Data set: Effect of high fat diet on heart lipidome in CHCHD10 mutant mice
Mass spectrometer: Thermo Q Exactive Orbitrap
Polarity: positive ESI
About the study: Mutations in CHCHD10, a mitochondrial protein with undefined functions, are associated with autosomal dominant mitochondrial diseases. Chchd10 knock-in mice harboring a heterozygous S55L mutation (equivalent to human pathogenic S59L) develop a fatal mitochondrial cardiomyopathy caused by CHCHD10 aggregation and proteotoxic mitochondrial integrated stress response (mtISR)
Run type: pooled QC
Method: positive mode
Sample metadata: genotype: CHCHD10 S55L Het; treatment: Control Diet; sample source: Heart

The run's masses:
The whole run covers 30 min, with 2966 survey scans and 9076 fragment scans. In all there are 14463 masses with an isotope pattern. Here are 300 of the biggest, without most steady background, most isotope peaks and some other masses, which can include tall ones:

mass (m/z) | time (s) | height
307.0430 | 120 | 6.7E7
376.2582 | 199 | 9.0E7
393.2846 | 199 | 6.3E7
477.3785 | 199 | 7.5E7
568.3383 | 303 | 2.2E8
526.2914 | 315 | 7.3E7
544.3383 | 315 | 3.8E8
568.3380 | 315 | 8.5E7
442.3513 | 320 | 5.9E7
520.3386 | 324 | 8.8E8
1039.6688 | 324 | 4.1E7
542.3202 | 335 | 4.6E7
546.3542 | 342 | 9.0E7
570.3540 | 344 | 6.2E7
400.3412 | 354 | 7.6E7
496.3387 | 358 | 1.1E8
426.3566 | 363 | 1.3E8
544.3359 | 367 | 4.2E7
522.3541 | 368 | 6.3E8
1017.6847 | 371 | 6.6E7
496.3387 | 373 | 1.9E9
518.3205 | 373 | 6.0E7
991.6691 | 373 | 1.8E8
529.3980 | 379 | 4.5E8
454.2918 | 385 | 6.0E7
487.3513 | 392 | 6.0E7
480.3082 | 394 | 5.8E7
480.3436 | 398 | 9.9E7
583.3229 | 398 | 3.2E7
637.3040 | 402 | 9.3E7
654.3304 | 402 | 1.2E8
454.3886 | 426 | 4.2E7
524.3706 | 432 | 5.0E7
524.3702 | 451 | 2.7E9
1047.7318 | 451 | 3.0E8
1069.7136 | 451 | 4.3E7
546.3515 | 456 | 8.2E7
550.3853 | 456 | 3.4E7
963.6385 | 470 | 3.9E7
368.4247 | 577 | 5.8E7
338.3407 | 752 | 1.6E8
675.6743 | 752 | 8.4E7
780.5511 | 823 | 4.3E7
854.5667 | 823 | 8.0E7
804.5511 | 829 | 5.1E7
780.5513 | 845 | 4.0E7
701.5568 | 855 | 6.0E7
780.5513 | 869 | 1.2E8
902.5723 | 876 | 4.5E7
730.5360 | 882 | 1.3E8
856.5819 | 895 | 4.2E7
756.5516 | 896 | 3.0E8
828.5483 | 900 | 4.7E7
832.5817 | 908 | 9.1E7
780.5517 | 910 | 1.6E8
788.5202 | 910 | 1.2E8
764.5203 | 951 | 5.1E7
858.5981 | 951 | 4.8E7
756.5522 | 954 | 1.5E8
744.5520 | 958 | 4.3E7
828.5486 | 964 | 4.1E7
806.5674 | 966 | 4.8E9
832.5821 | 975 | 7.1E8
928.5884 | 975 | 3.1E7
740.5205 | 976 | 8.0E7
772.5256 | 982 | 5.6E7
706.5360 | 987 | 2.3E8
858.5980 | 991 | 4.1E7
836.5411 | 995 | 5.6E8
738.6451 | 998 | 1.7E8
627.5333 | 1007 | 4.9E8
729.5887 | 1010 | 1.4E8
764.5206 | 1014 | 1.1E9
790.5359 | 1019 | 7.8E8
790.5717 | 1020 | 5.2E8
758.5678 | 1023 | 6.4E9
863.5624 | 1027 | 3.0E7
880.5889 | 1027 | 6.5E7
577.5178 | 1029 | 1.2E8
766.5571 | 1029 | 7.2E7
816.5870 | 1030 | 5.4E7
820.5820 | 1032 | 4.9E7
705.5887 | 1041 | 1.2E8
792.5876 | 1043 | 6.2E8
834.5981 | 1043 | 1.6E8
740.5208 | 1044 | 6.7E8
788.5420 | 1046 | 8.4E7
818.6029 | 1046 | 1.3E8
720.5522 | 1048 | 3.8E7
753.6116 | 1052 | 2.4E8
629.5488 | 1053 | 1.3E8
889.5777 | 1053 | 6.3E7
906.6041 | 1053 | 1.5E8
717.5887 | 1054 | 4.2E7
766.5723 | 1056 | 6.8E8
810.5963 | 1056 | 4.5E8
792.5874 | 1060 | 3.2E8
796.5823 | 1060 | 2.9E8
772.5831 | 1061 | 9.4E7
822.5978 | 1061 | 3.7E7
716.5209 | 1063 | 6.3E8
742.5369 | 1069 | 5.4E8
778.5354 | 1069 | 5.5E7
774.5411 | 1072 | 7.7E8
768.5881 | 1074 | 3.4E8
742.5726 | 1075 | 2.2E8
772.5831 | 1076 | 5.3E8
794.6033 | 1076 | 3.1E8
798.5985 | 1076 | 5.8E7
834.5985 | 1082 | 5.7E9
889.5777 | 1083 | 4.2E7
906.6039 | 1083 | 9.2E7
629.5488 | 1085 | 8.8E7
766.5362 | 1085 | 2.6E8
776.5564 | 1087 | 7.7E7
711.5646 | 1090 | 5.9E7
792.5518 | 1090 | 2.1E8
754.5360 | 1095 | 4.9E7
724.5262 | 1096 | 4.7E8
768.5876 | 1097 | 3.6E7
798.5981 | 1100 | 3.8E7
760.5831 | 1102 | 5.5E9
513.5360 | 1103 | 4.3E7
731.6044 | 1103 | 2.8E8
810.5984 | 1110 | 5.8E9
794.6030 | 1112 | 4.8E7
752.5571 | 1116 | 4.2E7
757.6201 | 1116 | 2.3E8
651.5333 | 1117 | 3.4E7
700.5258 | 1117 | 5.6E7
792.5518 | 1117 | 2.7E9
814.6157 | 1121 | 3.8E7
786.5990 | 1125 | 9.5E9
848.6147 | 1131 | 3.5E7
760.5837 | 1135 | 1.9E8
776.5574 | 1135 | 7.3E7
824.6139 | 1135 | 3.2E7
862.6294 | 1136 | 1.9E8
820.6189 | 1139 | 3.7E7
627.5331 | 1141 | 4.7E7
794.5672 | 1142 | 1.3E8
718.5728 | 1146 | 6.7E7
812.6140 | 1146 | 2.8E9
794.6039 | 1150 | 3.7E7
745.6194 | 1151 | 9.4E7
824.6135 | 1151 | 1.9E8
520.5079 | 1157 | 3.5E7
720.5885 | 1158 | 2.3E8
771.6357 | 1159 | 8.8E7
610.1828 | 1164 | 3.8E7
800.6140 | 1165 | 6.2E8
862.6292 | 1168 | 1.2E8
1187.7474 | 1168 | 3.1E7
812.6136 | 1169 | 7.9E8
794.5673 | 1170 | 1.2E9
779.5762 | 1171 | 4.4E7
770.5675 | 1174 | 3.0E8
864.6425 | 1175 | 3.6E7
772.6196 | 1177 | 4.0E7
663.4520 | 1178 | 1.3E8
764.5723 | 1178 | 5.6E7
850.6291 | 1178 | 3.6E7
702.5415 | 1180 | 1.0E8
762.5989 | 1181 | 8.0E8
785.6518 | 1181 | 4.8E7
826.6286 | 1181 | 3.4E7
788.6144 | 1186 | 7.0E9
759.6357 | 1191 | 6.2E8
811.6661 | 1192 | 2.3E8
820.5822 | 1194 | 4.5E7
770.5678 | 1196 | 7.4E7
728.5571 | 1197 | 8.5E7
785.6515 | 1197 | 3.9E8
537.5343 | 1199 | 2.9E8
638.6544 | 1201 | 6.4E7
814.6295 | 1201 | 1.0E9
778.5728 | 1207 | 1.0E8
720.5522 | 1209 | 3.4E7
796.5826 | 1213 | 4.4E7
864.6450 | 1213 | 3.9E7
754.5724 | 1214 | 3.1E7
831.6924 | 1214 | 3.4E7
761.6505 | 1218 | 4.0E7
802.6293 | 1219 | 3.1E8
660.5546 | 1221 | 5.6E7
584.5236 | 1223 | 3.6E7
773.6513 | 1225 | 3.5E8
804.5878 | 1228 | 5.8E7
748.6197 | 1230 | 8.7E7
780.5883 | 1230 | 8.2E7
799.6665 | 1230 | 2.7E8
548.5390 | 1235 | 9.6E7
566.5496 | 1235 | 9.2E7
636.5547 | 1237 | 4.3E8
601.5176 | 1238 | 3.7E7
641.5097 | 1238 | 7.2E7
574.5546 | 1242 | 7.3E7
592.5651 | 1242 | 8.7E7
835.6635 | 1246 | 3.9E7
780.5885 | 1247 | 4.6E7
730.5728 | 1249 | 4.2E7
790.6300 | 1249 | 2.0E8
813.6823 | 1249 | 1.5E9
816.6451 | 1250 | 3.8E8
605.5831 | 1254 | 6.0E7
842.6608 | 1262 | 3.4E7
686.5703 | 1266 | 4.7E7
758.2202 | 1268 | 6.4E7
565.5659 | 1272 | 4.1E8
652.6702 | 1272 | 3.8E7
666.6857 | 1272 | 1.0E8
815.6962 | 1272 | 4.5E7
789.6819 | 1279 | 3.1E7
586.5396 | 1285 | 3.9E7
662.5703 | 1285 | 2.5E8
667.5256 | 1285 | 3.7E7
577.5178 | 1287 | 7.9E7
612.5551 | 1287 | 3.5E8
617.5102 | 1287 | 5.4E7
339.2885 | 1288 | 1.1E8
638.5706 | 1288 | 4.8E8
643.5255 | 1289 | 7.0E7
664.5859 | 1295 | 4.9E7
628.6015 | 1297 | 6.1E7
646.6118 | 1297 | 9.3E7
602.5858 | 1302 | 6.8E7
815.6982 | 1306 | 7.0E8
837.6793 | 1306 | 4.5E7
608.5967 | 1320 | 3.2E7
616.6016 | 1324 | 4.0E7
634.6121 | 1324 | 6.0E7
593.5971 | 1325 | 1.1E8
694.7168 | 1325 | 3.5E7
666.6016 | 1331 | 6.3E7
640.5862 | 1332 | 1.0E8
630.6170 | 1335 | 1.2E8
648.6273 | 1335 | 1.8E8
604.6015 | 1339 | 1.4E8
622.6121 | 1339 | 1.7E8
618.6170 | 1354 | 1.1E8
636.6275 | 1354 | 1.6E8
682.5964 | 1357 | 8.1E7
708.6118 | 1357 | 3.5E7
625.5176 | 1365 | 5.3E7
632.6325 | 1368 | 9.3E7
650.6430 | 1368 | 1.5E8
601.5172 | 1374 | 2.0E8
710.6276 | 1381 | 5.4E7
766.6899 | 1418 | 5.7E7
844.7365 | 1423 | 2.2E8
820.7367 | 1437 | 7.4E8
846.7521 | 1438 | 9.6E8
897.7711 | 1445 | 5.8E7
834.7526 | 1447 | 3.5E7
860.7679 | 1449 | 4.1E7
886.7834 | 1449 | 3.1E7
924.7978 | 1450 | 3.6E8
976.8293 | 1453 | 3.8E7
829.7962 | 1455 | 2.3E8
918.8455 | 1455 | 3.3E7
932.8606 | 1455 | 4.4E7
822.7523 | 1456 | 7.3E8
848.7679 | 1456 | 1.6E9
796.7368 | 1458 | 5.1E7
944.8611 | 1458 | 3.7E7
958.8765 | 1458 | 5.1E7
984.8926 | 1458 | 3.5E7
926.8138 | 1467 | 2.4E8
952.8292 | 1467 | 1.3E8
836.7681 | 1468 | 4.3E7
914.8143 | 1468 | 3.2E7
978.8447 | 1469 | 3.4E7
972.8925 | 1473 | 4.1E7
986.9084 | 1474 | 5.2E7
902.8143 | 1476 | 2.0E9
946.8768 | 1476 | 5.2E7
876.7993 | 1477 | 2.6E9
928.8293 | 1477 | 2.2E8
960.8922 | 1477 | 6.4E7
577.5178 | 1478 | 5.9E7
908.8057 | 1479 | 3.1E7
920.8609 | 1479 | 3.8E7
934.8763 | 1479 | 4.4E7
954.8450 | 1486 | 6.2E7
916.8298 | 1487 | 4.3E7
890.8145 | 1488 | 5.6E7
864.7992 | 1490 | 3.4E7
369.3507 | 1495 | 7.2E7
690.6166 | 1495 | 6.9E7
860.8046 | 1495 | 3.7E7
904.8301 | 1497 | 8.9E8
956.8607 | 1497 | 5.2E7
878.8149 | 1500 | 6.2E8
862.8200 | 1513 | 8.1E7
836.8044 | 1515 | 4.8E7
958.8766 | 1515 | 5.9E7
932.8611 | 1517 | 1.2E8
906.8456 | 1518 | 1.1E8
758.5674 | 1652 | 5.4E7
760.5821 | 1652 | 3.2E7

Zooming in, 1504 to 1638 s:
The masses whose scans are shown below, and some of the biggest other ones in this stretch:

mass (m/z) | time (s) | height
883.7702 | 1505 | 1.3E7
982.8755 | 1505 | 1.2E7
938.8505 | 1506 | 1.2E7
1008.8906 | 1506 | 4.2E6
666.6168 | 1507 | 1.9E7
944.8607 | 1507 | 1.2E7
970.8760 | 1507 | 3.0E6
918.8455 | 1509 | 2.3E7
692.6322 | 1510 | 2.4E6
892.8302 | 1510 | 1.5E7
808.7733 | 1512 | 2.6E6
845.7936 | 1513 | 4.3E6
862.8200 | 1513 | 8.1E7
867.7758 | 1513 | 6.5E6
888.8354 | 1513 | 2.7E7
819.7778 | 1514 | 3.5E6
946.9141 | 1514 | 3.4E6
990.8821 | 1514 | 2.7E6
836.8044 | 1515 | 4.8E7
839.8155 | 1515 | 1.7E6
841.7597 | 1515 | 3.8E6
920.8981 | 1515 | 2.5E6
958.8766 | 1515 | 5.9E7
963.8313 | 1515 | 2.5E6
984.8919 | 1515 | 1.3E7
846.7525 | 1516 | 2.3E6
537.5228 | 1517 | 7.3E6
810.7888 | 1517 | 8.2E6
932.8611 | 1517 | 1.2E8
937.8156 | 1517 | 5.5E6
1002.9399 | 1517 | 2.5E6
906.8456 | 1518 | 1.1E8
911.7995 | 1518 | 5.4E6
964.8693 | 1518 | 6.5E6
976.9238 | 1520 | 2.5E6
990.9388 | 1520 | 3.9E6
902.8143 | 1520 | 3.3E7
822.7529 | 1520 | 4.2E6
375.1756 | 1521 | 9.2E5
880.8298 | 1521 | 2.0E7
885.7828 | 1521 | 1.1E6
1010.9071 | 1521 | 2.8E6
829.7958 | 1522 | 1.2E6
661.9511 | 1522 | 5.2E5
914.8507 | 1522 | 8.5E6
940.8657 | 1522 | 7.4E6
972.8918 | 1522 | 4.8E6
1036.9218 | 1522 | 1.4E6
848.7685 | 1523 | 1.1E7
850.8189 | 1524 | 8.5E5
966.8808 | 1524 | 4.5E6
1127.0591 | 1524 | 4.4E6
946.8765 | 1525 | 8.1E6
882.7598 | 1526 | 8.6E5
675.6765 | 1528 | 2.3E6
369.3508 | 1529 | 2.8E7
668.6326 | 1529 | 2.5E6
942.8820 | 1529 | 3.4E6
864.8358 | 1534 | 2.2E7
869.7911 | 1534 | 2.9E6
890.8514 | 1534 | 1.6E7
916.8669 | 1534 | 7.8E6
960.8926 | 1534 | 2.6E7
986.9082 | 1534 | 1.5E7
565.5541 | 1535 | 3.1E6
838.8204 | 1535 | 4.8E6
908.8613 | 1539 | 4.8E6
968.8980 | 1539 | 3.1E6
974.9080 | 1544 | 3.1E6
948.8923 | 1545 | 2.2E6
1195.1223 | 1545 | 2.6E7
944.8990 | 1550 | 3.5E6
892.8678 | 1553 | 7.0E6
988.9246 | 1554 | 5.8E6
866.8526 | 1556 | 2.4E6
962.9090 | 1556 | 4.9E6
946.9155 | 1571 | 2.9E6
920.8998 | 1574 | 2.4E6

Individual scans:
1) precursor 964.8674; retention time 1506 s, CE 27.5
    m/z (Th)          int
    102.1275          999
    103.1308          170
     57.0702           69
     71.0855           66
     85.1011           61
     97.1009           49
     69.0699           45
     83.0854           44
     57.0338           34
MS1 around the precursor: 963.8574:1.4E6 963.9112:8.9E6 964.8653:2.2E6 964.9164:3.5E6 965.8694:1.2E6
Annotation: Ion formula C63H114NO5+; adduct and structure open. Another ion of the same compound would help confirm this.
Peak assignments:
102.1275: C6H16N+
97.1009: C7H13+
85.1011: C6H13+
83.0854: C6H11+
71.0855: C5H11+
69.0699: C5H9+
57.0702: C4H9+

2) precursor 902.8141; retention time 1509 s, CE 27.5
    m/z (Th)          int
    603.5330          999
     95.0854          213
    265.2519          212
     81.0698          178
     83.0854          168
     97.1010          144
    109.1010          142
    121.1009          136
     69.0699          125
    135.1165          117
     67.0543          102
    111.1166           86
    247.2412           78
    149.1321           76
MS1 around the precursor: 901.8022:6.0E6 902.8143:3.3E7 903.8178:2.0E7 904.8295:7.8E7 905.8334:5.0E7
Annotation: triacylglycerol; TG 54:3; C57H104O6; [M+NH4]+.
Peak assignments:
603.5330: C39H71O4+
265.2519: C18H33O+
247.2412: C18H31+
149.1321: C11H17+
135.1165: C10H15+
121.1009: C9H13+
111.1166: C8H15+
109.1010: C8H13+
97.1010: C7H13+
95.0854: C7H11+
83.0854: C6H11+
81.0698: C6H9+
69.0699: C5H9+
67.0543: C5H7+

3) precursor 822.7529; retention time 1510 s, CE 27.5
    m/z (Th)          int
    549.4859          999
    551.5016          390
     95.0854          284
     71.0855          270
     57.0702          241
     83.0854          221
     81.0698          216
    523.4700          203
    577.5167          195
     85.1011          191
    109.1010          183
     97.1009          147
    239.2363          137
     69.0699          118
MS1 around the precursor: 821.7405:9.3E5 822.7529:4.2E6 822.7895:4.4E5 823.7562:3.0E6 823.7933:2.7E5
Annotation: Level 3: TG 48:1 | C51H96O6 | [M+NH4]+. Sum composition; the individual chains are not resolved.
Peak assignments:
577.5167: C37H69O4+
551.5016: C35H67O4+
549.4859: C35H65O4+
523.4700: C33H63O4+
239.2363: C16H31O+
109.1010: C8H13+
97.1009: C7H13+
95.0854: C7H11+
85.1011: C6H13+
83.0854: C6H11+
81.0698: C6H9+
71.0855: C5H11+
69.0699: C5H9+
57.0702: C4H9+

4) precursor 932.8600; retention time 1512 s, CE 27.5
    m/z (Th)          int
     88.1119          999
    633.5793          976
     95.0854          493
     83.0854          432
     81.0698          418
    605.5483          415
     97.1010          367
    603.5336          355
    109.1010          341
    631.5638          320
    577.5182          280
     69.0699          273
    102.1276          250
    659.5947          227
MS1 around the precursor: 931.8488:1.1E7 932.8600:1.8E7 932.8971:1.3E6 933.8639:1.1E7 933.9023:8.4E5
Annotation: Ion formula C59H114NO6+; adduct and structure open. Likely class: Glycerolipids.
Peak assignments:
659.5947: C43H79O4+
633.5793: C41H77O4+
631.5638: C41H75O4+
605.5483: C39H73O4+
603.5336: C39H71O4+
577.5182: C37H69O4+
109.1010: C8H13+
97.1010: C7H13+
95.0854: C7H11+
83.0854: C6H11+
81.0698: C6H9+
69.0699: C5H9+

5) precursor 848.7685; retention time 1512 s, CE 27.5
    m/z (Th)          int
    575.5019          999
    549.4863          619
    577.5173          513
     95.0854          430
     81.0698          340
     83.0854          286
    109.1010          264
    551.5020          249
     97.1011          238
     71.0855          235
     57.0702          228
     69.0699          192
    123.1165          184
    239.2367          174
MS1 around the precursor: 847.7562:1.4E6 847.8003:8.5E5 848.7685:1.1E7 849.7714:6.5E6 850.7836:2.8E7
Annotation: Lipid: TG 50:2 (C53H98O6, [M+NH4]+).
Peak assignments:
577.5173: C37H69O4+
575.5019: C37H67O4+
551.5020: C35H67O4+
549.4863: C35H65O4+
239.2367: C16H31O+
123.1165: C9H15+
109.1010: C8H13+
97.1011: C7H13+
95.0854: C7H11+
83.0854: C6H11+
81.0698: C6H9+
71.0855: C5H11+
69.0699: C5H9+
57.0702: C4H9+

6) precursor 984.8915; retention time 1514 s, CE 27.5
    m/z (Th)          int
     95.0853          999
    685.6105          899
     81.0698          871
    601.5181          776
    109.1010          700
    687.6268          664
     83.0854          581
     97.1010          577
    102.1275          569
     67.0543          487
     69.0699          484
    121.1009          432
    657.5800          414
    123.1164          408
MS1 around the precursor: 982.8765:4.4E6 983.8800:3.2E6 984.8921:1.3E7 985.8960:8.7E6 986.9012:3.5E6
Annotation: Ion formula C63H118NO6+; adduct and structure open. Likely class: Glycerolipids.
Peak assignments:
687.6268: C45H83O4+
685.6105: C45H81O4+
657.5800: C43H77O4+
601.5181: C39H69O4+
123.1164: C9H15+
121.1009: C9H13+
109.1010: C8H13+
97.1010: C7H13+
95.0853: C7H11+
83.0854: C6H11+
81.0698: C6H9+
69.0699: C5H9+
67.0543: C5H7+

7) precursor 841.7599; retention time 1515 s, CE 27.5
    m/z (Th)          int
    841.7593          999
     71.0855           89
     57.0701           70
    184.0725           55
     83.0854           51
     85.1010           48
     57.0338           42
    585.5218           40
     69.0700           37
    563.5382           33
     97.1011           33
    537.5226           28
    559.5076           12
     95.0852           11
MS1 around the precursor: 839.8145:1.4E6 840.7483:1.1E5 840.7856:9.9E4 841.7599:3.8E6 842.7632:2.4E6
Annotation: Small ions: 97.1011 C7H13+, 95.0852 C7H11+, 85.1010 C6H13+, 83.0854 C6H11+, 71.0855 C5H11+, 69.0700 C5H9+, 57.0701 C4H9+, 57.0338 C3H5O+. Formula: undetermined. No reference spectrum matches.

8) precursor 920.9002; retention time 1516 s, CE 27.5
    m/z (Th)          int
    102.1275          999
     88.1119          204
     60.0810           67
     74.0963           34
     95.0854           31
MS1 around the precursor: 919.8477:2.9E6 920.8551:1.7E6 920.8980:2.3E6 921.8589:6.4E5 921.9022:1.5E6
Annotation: Small ions: 102.1275 C6H16N+, 88.1119 C5H14N+, 60.0810 C3H10N+. Formula: undetermined. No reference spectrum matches.

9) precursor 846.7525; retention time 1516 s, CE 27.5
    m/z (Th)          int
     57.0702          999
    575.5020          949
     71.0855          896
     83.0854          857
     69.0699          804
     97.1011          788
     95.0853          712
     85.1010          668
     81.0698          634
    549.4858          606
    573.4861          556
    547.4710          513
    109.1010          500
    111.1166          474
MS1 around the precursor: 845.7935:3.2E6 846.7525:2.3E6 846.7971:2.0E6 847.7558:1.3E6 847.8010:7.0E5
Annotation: Likely formula C53H96O6 ([M+NH4]+, ion C53H100NO6+). Likely class: Glycerolipids.
Peak assignments:
575.5020: C37H67O4+
573.4861: C37H65O4+
549.4858: C35H65O4+
547.4710: C35H63O4+
111.1166: C8H15+
109.1010: C8H13+
97.1011: C7H13+
95.0853: C7H11+
85.1010: C6H13+
83.0854: C6H11+
81.0698: C6H9+
71.0855: C5H11+
69.0699: C5H9+
57.0702: C4H9+

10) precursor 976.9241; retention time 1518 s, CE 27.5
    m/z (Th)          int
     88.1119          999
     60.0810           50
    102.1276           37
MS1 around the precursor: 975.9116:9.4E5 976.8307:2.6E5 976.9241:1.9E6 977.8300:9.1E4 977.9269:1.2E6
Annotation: Small ions: 88.1119 C5H14N+, 60.0810 C3H10N+. Formula: undetermined. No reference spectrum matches.

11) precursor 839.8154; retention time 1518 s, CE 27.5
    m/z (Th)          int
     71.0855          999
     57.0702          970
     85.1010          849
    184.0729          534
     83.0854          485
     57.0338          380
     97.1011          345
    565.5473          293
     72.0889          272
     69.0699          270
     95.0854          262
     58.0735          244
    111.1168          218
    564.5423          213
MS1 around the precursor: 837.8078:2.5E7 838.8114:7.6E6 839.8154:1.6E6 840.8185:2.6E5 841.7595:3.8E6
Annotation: Small ions: 111.1168 C8H15+, 97.1011 C7H13+, 95.0854 C7H11+, 85.1010 C6H13+, 83.0854 C6H11+, 71.0855 C5H11+, 69.0699 C5H9+, 57.0702 C4H9+, 57.0338 C3H5O+. Formula: undetermined. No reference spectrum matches.

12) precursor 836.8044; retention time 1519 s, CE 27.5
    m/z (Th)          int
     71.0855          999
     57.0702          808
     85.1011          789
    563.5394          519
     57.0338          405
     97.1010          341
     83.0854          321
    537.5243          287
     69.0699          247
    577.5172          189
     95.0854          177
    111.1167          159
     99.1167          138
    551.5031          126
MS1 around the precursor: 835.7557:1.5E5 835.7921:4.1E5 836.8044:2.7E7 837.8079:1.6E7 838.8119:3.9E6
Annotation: Likely formula C53H102O5 ([M+NH4]+, ion C53H106NO5+). Likely class: Glycerolipids.
Peak assignments:
563.5394: C37H71O3+
551.5031: C35H67O4+
537.5243: C35H69O3+
111.1167: C8H15+
99.1167: C7H15+
97.1010: C7H13+
95.0854: C7H11+
85.1011: C6H13+
83.0854: C6H11+
71.0855: C5H11+
69.0699: C5H9+
57.0702: C4H9+
57.0338: C3H5O+

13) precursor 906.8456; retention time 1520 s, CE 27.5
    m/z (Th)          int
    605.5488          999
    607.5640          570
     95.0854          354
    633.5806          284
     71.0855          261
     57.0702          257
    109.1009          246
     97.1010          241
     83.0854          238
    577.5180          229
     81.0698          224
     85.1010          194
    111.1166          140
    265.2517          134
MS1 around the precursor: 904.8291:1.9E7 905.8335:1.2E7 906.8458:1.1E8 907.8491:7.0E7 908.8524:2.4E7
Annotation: Level 3: TG 54:1 | C57H108O6 | [M+NH4]+.
Peak assignments:
633.5806: C41H77O4+
607.5640: C39H75O4+
605.5488: C39H73O4+
577.5180: C37H69O4+
265.2517: C18H33O+
111.1166: C8H15+
109.1009: C8H13+
97.1010: C7H13+
95.0854: C7H11+
85.1010: C6H13+
83.0854: C6H11+
81.0698: C6H9+
71.0855: C5H11+
57.0702: C4H9+

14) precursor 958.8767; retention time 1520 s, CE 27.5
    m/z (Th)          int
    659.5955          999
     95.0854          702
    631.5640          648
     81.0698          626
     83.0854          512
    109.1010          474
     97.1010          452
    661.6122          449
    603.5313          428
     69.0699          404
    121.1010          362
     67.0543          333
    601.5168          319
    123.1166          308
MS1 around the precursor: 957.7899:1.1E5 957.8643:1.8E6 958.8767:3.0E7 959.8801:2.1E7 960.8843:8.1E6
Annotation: Ion formula C61H116NO6+; adduct and structure open. Likely class: Glycerolipids.
Peak assignments:
661.6122: C43H81O4+
659.5955: C43H79O4+
631.5640: C41H75O4+
601.5168: C39H69O4+
123.1166: C9H15+
121.1010: C9H13+
109.1010: C8H13+
97.1010: C7H13+
95.0854: C7H11+
83.0854: C6H11+
81.0698: C6H9+
69.0699: C5H9+
67.0543: C5H7+

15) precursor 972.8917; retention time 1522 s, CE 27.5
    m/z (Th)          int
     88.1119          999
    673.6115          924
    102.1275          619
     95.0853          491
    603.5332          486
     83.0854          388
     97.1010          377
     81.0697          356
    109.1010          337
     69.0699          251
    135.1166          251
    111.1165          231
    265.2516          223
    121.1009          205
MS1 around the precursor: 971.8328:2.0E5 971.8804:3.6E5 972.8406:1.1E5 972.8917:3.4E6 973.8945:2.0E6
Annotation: Ion formula C62H118NO6+; adduct and structure open. Likely class: Glycerolipids.
Peak assignments:
673.6115: C44H81O4+
603.5332: C39H71O4+
265.2516: C18H33O+
135.1166: C10H15+
121.1009: C9H13+
111.1165: C8H15+
109.1010: C8H13+
97.1010: C7H13+
95.0853: C7H11+
83.0854: C6H11+
81.0697: C6H9+
69.0699: C5H9+

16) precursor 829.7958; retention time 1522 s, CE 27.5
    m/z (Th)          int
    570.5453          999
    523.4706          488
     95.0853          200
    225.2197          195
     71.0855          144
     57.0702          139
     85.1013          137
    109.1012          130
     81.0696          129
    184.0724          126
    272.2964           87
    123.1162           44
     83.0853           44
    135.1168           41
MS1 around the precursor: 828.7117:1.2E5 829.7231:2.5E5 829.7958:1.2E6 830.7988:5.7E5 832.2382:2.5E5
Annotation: Small ions: 109.1012 C8H13+, 95.0853 C7H11+, 85.1013 C6H13+, 81.0696 C6H9+, 71.0855 C5H11+, 57.0702 C4H9+. Formula: undetermined. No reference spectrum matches.

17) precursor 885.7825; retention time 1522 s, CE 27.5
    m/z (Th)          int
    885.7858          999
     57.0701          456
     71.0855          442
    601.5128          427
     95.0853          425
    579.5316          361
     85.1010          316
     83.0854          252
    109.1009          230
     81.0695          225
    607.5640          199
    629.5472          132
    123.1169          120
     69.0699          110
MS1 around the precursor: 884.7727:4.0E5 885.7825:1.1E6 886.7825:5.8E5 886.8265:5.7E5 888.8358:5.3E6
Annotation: Ion formula probably C55H106NaO6+.
Peak assignments:
885.7858: precursor
629.5472: C39H74NaO4+
123.1169: C9H15+
109.1009: C8H13+
95.0853: C7H11+
85.1010: C6H13+
83.0854: C6H11+
81.0695: C6H9+
71.0855: C5H11+
69.0699: C5H9+
57.0701: C4H9+

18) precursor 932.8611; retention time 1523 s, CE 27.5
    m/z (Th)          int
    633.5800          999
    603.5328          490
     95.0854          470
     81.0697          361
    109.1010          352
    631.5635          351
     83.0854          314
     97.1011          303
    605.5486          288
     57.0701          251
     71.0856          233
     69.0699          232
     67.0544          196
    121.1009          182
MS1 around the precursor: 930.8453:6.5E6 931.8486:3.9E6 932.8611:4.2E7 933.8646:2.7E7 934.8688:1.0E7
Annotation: Level 3: TG 56:2 | C59H110O6 | [M+NH4]+.
Peak assignments:
633.5800: C41H77O4+
631.5635: C41H75O4+
605.5486: C39H73O4+
603.5328: C39H71O4+
121.1009: C9H13+
109.1010: C8H13+
97.1011: C7H13+
95.0854: C7H11+
83.0854: C6H11+
81.0697: C6H9+
71.0856: C5H11+
69.0699: C5H9+
67.0544: C5H7+
57.0701: C4H9+

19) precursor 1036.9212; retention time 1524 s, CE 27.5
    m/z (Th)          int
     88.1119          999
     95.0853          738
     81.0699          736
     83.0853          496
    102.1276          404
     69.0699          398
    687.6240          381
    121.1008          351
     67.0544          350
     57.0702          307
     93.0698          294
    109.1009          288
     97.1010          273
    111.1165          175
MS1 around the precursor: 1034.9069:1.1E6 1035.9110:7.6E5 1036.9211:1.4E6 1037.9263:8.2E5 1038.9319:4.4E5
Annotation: Ion formula C67H122NO6+; adduct and structure open. Likely class: Glycerolipids.
Peak assignments:
121.1008: C9H13+
111.1165: C8H15+
109.1009: C8H13+
97.1010: C7H13+
95.0853: C7H11+
93.0698: C7H9+
83.0853: C6H11+
81.0699: C6H9+
69.0699: C5H9+
67.0544: C5H7+
57.0702: C4H9+

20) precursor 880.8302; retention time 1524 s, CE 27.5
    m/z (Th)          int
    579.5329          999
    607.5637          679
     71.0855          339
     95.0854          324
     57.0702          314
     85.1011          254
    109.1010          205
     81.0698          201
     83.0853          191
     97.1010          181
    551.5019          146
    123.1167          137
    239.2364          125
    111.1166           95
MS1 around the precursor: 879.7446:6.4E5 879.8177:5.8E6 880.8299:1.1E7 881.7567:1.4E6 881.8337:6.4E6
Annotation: Lipid: TG 52:0 (C55H106O6, [M+NH4]+).
Peak assignments:
607.5637: C39H75O4+
579.5329: C37H71O4+
551.5019: C35H67O4+
239.2364: C16H31O+
123.1167: C9H15+
111.1166: C8H15+
109.1010: C8H13+
97.1010: C7H13+
95.0854: C7H11+
85.1011: C6H13+
83.0853: C6H11+
81.0698: C6H9+
71.0855: C5H11+
57.0702: C4H9+

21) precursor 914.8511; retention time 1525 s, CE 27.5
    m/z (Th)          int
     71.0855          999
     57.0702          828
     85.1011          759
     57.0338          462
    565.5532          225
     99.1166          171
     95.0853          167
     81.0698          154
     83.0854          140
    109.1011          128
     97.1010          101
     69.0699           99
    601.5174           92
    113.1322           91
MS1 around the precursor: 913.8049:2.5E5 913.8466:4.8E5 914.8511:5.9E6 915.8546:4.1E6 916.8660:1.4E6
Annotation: Ion formula C59H112NO5+; adduct and structure open. Another ion of the same compound would help confirm this.
Peak assignments:
601.5174: C39H69O4+
565.5532: C37H73O3+
113.1322: C8H17+
109.1011: C8H13+
99.1166: C7H15+
97.1010: C7H13+
95.0853: C7H11+
85.1011: C6H13+
83.0854: C6H11+
81.0698: C6H9+
71.0855: C5H11+
69.0699: C5H9+
57.0702: C4H9+
57.0338: C3H5O+

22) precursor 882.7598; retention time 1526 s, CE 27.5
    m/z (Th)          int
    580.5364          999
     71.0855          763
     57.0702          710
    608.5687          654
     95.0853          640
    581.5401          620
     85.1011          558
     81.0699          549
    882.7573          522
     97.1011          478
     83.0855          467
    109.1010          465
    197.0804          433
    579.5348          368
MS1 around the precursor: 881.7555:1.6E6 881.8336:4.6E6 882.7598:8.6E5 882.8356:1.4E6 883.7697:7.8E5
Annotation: Small ions: 109.1010 C8H13+, 97.1011 C7H13+, 95.0853 C7H11+, 85.1011 C6H13+, 83.0855 C6H11+, 81.0699 C6H9+, 71.0855 C5H11+, 57.0702 C4H9+. Formula: undetermined. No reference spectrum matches. The spectrum may be mixed.

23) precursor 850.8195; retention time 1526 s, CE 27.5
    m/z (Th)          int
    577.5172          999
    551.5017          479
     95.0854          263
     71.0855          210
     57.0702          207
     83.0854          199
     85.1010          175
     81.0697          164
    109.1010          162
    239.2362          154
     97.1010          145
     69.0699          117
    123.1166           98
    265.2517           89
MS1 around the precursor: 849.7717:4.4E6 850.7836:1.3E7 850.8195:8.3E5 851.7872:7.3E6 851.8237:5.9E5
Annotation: Ion formula probably C54H108NO5+. The spectrum may be mixed.
Peak assignments:
551.5017: C35H67O4+
265.2517: C18H33O+
239.2362: C16H31O+
123.1166: C9H15+
109.1010: C8H13+
97.1010: C7H13+
95.0854: C7H11+
85.1010: C6H13+
83.0854: C6H11+
81.0697: C6H9+
71.0855: C5H11+
69.0699: C5H9+
57.0702: C4H9+

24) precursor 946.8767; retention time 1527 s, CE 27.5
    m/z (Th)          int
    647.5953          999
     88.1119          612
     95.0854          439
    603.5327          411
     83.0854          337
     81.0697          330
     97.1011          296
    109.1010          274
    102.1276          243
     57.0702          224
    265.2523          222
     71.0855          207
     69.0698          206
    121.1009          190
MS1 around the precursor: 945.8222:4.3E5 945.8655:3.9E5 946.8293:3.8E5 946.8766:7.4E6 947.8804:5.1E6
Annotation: Ion formula C60H116NO6+; adduct and structure open. Likely class: Glycerolipids.
Peak assignments:
647.5953: C42H79O4+
603.5327: C39H71O4+
265.2523: C18H33O+
121.1009: C9H13+
109.1010: C8H13+
97.1011: C7H13+
95.0854: C7H11+
83.0854: C6H11+
81.0697: C6H9+
71.0855: C5H11+
69.0698: C5H9+
57.0702: C4H9+

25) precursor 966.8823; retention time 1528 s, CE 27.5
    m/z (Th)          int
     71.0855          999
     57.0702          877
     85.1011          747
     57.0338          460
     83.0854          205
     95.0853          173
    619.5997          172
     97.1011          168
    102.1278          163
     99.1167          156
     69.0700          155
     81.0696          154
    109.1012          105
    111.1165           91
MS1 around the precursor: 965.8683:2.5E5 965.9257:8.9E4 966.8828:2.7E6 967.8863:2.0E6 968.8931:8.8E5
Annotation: Ion formula C63H116NO5+; adduct and structure open. Another ion of the same compound would help confirm this.
Peak assignments:
619.5997: C41H79O3+
111.1165: C8H15+
109.1012: C8H13+
102.1278: C6H16N+
99.1167: C7H15+
97.1011: C7H13+
95.0853: C7H11+
85.1011: C6H13+
83.0854: C6H11+
81.0696: C6H9+
71.0855: C5H11+
69.0700: C5H9+
57.0702: C4H9+
57.0338: C3H5O+

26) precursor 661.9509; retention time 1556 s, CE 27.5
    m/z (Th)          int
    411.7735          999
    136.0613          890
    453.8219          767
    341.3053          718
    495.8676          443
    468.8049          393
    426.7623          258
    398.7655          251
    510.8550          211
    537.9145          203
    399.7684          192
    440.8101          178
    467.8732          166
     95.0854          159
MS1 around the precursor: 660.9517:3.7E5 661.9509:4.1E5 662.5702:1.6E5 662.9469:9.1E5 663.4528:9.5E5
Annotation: Small ions: 136.0613 C5H6N5+, 95.0854 C7H11+. Often a marker: 136.0613 (protonated adenine); isomers are possible. Formula: undetermined. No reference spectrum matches.

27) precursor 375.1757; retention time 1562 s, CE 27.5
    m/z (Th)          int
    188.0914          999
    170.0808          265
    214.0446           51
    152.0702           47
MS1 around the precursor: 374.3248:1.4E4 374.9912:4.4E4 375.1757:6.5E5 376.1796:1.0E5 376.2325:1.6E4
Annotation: Ion formula C16H27N2O8+; adduct and structure open.
Peak assignments:
188.0914: C8H14NO4+
170.0808: C8H12NO3+
152.0702: C8H10NO2+

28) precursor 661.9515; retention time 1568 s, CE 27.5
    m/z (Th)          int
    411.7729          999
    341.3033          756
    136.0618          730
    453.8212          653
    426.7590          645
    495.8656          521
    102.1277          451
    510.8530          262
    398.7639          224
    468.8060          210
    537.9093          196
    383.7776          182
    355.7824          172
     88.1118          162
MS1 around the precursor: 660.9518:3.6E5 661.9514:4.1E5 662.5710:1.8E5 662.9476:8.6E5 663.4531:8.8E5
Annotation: Small ions: 136.0618 C5H6N5+, 102.1277 C6H16N+, 88.1118 C5H14N+. Often a marker: 136.0618 (protonated adenine); isomers are possible. Formula: undetermined. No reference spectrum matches.

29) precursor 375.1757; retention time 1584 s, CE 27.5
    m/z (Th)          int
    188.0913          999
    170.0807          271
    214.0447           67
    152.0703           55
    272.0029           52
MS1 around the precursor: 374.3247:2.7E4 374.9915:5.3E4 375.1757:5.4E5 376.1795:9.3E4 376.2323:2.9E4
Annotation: Ion formula C16H27N2O8+; adduct and structure open.
Peak assignments:
188.0913: C8H14NO4+
170.0807: C8H12NO3+
152.0703: C8H10NO2+

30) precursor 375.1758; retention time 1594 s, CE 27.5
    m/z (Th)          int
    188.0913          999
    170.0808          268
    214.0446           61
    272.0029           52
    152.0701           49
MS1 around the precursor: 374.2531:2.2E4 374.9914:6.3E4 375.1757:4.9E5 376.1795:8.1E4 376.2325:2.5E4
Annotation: Ion formula C16H27N2O8+; adduct and structure open.
Peak assignments:
188.0913: C8H14NO4+
170.0808: C8H12NO3+
152.0701: C8H10NO2+

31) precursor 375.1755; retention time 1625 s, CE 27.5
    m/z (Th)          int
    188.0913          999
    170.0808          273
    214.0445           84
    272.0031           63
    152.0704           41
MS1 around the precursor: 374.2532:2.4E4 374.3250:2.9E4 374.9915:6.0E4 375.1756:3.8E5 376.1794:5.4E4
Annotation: Ion formula C16H27N2O8+; adduct and structure open.
Peak assignments:
188.0913: C8H14NO4+
170.0808: C8H12NO3+
152.0704: C8H10NO2+

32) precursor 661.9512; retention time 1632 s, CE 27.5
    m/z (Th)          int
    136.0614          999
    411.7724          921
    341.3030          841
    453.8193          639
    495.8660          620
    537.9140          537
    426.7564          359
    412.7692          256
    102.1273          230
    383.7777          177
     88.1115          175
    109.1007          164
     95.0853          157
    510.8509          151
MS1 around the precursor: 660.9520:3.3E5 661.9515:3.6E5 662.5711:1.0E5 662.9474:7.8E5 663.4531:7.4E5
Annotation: Small ions: 136.0614 C5H6N5+, 109.1007 C8H13+, 102.1273 C6H16N+, 95.0853 C7H11+, 88.1115 C5H14N+. Often a marker: 136.0614 (protonated adenine); isomers are possible. Formula: undetermined. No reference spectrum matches.

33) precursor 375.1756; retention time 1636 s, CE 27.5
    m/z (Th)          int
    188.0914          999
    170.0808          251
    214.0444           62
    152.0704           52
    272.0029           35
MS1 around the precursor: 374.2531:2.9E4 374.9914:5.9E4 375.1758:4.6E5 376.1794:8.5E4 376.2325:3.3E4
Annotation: Ion formula C16H27N2O8+; adduct and structure open.
Peak assignments:
188.0914: C8H14NO4+
170.0808: C8H12NO3+
152.0704: C8H10NO2+

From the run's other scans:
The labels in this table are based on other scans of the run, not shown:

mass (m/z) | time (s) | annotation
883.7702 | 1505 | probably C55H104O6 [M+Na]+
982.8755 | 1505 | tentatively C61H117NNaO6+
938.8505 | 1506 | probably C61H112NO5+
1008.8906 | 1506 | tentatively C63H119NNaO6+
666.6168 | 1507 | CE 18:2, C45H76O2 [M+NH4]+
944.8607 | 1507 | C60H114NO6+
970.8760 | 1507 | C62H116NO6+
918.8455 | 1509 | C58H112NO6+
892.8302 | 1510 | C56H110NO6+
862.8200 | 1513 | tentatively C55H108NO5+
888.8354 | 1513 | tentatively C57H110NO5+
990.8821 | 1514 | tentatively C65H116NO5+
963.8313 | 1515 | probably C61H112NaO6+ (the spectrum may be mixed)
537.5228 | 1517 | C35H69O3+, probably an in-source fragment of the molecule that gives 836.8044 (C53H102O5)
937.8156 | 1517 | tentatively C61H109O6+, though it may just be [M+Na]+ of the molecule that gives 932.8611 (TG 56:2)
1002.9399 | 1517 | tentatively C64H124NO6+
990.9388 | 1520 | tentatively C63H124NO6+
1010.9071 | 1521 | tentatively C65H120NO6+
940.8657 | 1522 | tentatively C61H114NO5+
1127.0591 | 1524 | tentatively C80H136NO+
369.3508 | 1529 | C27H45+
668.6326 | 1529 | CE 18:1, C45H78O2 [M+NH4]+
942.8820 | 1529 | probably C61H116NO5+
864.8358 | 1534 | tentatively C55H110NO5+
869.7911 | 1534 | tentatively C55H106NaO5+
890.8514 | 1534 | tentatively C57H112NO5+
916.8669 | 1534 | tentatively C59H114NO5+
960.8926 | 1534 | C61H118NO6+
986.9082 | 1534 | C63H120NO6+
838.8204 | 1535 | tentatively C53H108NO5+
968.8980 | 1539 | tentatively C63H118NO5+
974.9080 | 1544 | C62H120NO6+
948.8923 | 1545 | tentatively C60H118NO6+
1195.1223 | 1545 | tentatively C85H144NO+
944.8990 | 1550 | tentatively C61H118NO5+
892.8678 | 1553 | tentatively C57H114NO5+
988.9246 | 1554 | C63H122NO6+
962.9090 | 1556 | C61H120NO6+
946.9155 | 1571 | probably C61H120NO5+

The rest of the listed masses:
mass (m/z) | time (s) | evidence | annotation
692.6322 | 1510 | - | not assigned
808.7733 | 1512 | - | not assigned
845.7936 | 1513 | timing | probably [M+H]+ of the molecule that gives 862.8200 (tentatively C55H104O5)
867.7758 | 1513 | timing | probably [M+Na]+ of the molecule that gives 862.8200 (tentatively C55H104O5)
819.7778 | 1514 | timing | probably [M+H]+ of the molecule that gives 836.8044 (C53H102O5)
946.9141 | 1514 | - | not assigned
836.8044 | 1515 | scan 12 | probably C53H102O5 [M+NH4]+
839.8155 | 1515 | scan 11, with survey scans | probably an isotope peak of 836.8044
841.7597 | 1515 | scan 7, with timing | probably [M+Na]+ of the molecule that gives 836.8044 (C53H102O5)
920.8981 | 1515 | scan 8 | not assigned
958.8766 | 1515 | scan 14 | C61H116NO6+
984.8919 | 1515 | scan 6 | C63H118NO6+
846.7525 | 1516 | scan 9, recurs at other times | probably C53H96O6 [M+NH4]+ (perhaps background, or a peak's tail)
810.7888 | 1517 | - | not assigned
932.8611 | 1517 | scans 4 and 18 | TG 56:2, C59H110O6 [M+NH4]+
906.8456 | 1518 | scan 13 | TG 54:1, C57H108O6 [M+NH4]+
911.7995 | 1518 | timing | probably [M+Na]+ of the molecule that gives 906.8456 (TG 54:1)
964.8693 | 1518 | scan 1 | probably C63H114NO5+
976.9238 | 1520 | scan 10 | not assigned
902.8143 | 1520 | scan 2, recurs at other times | TG 54:3, C57H104O6 [M+NH4]+ (perhaps background, or a peak's tail)
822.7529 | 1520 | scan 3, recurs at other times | TG 48:1, C51H96O6 [M+NH4]+ (perhaps background, or a peak's tail)
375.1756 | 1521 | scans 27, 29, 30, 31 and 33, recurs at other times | C16H27N2O8+ (perhaps background, or a peak's tail)
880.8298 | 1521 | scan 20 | TG 52:0, C55H106O6 [M+NH4]+
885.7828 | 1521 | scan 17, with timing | probably [M+Na]+ of the molecule that gives 880.8298 (TG 52:0)
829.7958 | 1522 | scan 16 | not assigned
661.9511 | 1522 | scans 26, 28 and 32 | not assigned
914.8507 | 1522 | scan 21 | probably C59H112NO5+
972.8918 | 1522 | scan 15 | C62H118NO6+
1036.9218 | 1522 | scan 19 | C67H122NO6+
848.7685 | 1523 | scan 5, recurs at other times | TG 50:2, C53H98O6 [M+NH4]+ (perhaps background, or a peak's tail)
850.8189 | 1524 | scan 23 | tentatively C54H108NO5+ (the spectrum may be mixed)
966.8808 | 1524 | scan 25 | probably C63H116NO5+
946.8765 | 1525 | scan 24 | C60H116NO6+
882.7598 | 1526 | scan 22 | not assigned
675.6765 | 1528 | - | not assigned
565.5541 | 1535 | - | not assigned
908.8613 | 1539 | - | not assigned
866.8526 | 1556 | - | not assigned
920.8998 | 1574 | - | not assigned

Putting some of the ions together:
- At 1513 s, 3 masses probably come from one molecule, C55H104O5: 862.8200 [M+NH4]+, 845.7936 [M+H]+ and 867.7758 [M+Na]+.
- At 1515 s, 4 masses probably come from one molecule, C53H102O5: 836.8044 [M+NH4]+, 819.7778 [M+H]+, 841.7597 [M+Na]+ and 537.5228 fragment.
- At 1518 s, 2 masses probably come from one molecule, TG 54:1 (C57H108O6): 906.8456 [M+NH4]+ and 911.7995 [M+Na]+.
- At 1521 s, 2 masses probably come from one molecule, TG 52:0 (C55H106O6): 880.8298 [M+NH4]+ and 885.7828 [M+Na]+.